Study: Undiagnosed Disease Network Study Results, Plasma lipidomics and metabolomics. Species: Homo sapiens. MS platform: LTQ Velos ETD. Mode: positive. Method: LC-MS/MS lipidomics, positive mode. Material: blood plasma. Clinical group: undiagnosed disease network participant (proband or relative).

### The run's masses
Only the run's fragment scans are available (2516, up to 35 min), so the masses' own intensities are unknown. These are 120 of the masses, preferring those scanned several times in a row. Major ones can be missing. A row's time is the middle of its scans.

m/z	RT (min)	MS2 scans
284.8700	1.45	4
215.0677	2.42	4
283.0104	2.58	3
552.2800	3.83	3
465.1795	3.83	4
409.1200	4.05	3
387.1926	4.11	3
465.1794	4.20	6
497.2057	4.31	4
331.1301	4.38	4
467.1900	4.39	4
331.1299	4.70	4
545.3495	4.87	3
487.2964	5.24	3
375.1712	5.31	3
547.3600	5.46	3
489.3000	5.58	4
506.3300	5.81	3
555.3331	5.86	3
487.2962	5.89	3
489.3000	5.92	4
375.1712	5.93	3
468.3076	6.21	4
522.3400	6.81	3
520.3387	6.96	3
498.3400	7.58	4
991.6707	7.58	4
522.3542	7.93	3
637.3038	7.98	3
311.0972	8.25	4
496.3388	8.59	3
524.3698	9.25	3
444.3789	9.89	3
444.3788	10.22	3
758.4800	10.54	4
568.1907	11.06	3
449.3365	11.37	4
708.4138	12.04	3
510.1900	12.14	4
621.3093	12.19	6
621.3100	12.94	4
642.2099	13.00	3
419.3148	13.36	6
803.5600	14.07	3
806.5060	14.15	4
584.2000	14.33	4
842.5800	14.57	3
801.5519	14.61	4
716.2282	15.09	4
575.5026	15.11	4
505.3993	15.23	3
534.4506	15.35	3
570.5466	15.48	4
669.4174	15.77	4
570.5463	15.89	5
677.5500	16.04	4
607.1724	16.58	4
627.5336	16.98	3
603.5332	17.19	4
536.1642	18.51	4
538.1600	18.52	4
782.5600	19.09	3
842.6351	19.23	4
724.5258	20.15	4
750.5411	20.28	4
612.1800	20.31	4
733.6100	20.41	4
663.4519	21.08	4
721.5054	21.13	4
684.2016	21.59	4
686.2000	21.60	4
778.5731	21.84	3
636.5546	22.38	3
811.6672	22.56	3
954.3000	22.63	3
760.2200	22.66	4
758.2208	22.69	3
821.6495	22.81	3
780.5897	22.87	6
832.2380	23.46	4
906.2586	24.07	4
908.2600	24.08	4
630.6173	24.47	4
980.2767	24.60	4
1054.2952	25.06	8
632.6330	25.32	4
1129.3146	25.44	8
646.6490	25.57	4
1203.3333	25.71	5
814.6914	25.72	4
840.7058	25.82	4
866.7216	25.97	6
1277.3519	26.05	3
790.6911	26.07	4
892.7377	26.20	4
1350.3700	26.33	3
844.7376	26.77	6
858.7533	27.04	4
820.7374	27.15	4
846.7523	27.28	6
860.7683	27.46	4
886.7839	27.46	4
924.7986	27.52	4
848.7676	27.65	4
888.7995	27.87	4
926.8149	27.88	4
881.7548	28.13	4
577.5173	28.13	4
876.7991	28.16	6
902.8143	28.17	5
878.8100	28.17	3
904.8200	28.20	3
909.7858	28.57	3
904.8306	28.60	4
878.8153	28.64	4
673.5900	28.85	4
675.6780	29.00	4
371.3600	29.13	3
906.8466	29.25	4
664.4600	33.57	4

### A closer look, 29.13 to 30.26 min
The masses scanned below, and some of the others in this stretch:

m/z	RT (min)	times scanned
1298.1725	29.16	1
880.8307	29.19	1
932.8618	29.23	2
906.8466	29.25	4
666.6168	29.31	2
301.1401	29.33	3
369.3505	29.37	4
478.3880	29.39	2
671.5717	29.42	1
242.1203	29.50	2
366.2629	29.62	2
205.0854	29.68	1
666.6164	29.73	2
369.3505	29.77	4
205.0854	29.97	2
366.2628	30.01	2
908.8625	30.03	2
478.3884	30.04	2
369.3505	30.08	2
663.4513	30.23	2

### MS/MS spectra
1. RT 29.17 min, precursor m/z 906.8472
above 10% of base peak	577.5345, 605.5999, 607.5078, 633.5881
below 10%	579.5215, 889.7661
Ion formula C57H112NO6+; adduct and structure open. A better scan would help confirm this.

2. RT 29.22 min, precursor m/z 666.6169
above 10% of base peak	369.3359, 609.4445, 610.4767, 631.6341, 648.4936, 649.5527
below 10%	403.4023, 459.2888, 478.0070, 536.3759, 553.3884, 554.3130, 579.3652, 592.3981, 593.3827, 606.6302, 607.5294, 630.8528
Tentative composition C45H80NO2+. A better scan would help confirm this. Much of the strong signal is not assigned to this ion.

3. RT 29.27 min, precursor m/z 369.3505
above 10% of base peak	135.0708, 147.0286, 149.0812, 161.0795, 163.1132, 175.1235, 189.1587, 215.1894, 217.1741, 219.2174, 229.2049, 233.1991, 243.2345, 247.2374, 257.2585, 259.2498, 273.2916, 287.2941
Tentative composition C27H45+. A better scan would help confirm this. Much of the strong signal is not assigned to this ion.

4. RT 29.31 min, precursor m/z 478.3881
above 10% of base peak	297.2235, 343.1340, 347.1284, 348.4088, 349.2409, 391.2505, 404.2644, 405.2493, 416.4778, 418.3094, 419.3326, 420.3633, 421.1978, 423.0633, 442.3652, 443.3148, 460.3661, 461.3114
Tentative composition C29H52NO4+. Much of the strong signal is not assigned to this ion.

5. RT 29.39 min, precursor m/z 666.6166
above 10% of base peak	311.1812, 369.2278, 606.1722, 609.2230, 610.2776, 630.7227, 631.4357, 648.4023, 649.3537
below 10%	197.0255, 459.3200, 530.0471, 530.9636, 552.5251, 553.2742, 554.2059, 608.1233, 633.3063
Tentative composition C45H80NO2+. A better scan would help confirm this. Much of the strong signal is not assigned to this ion.

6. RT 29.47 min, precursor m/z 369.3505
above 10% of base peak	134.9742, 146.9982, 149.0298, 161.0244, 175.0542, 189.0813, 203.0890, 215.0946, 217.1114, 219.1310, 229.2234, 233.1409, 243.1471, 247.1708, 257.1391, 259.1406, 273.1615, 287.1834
Ion formula C27H45+; adduct and structure open. A better scan would help confirm this. Much of the strong signal is not assigned to this ion.

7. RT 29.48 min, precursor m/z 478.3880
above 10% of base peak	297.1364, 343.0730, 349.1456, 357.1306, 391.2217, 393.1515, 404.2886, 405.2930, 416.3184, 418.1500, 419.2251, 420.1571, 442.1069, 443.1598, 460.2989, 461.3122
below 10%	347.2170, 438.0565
Tentative composition C29H52NO4+. Much of the strong signal is not assigned to this ion.

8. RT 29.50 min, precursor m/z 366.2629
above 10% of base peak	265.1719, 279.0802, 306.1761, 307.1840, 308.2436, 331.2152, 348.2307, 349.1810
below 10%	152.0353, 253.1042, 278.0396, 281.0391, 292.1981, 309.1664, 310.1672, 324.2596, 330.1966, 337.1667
Tentative composition C21H36NO4+.

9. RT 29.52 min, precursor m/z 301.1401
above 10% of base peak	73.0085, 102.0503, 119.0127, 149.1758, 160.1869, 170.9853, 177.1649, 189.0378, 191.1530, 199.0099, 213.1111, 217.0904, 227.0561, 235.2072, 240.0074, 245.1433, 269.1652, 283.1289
Tentative composition C16H22NaO4+. A better scan would help confirm this.

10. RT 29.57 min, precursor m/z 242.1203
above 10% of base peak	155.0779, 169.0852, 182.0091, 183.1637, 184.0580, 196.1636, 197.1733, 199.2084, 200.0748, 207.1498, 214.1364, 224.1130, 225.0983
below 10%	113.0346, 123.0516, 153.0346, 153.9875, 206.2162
Tentative composition C12H20NO2S+. Much of the strong signal is not assigned to this ion.

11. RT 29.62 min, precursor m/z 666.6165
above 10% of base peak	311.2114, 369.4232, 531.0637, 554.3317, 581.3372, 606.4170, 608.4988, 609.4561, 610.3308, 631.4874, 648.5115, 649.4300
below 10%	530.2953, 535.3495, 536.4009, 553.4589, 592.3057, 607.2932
Tentative composition C45H80NO2+. A better scan would help confirm this. Much of the strong signal is not assigned to this ion.

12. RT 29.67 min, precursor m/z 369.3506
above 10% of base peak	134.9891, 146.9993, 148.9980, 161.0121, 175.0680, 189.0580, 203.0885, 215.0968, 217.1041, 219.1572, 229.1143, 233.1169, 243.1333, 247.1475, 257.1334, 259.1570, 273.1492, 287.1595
Ion formula C27H45+; adduct and structure open. A better scan would help confirm this. Much of the strong signal is not assigned to this ion.

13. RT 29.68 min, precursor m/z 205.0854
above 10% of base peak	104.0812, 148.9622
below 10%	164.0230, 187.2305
Tentative composition C12H13O3+. A better scan would help confirm this. Much of the strong signal is not assigned to this ion.

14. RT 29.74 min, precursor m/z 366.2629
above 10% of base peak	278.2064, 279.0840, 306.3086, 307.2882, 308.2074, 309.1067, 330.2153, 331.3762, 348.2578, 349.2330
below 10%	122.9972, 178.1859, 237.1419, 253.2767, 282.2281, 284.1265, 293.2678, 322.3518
Tentative composition C21H36NO4+.

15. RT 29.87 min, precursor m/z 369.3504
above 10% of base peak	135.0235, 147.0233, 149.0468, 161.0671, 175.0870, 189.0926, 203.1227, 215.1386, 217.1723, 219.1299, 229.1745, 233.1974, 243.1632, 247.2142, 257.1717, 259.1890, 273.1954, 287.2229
Ion formula C27H45+; adduct and structure open. A better scan would help confirm this. Much of the strong signal is not assigned to this ion.

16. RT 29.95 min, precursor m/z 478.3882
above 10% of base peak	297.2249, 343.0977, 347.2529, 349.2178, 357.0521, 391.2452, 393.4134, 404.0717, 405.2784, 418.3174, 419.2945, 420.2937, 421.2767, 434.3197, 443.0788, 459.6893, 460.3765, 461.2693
Tentative composition C29H52NO4+. Much of the strong signal is not assigned to this ion.

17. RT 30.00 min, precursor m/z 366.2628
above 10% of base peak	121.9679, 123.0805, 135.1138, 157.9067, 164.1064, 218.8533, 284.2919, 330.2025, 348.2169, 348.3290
Tentative composition C21H36NO4+.

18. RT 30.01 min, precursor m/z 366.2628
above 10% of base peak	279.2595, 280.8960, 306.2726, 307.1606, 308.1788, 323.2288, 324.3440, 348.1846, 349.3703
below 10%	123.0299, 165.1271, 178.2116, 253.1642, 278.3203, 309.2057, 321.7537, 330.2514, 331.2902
Tentative composition C21H36NO4+. Much of the strong signal is not assigned to this ion.

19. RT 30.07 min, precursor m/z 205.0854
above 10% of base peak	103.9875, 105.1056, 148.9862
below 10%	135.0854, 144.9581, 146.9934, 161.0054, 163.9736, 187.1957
Tentative composition C12H13O3+. A better scan would help confirm this. Much of the strong signal is not assigned to this ion.

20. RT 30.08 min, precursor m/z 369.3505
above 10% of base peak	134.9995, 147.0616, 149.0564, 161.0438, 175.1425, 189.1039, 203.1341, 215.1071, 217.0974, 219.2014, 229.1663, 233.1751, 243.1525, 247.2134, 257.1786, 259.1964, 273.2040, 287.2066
Ion formula C27H45+; adduct and structure open. A better scan would help confirm this. Much of the strong signal is not assigned to this ion.

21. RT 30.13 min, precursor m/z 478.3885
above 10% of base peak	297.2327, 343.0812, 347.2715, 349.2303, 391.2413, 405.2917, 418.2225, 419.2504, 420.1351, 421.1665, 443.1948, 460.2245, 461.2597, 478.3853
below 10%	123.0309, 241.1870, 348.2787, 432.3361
Tentative composition C29H52NO4+. A better scan would help confirm this. Much of the strong signal is not assigned to this ion.

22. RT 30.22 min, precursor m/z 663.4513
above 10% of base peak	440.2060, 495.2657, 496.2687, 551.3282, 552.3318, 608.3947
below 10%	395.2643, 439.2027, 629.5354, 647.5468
Likely Tris(2,4-di-tert-butylphenyl)phosphate, CC(C)(C)c1ccc(OP(=O)(Oc2ccc(C(C)(C)C)cc2C(C)(C)C)Oc2ccc(C(C)(C)C)cc2C(C)(C)C)c(C(C)(C)C)c1 (C42H63O4P, [M+H]+).

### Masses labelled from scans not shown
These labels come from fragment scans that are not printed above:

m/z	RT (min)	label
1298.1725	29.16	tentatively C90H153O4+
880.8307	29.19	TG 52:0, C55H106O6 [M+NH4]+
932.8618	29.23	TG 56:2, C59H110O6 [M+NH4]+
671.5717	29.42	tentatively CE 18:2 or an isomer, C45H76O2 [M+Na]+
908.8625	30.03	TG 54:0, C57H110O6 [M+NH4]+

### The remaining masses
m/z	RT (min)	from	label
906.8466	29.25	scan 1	probably C57H112NO6+
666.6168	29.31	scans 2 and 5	tentatively C45H80NO2+ (the spectrum may be mixed)
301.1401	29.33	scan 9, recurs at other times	tentatively C16H22NaO4+ (perhaps background, or a peak's tail)
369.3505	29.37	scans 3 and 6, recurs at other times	tentatively C27H45+ (the spectrum may be mixed) (perhaps background, or a peak's tail)
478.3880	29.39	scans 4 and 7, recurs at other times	tentatively C29H52NO4+ (the spectrum may be mixed) (perhaps background, or a peak's tail)
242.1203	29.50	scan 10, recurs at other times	tentatively C12H20NO2S+ (the spectrum may be mixed) (perhaps background, or a peak's tail)
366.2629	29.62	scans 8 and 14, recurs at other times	tentatively C21H36NO4+ (perhaps background, or a peak's tail)
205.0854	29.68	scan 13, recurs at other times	tentatively C12H13O3+ (the spectrum may be mixed) (perhaps background, or a peak's tail)
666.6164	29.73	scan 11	tentatively C45H80NO2+ (the spectrum may be mixed)
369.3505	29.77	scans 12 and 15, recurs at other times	probably C27H45+ (the spectrum may be mixed) (perhaps background, or a peak's tail)
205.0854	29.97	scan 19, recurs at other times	tentatively C12H13O3+ (the spectrum may be mixed) (perhaps background, or a peak's tail)
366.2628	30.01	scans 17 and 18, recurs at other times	tentatively C21H36NO4+ (perhaps background, or a peak's tail)
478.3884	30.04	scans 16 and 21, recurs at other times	tentatively C29H52NO4+ (the spectrum may be mixed) (perhaps background, or a peak's tail)
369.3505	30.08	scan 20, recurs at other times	probably C27H45+ (the spectrum may be mixed) (perhaps background, or a peak's tail)
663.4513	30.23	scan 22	likely Tris(2,4-di-tert-butylphenyl)phosphate, C42H63O4P [M+H]+, usually a lab contaminant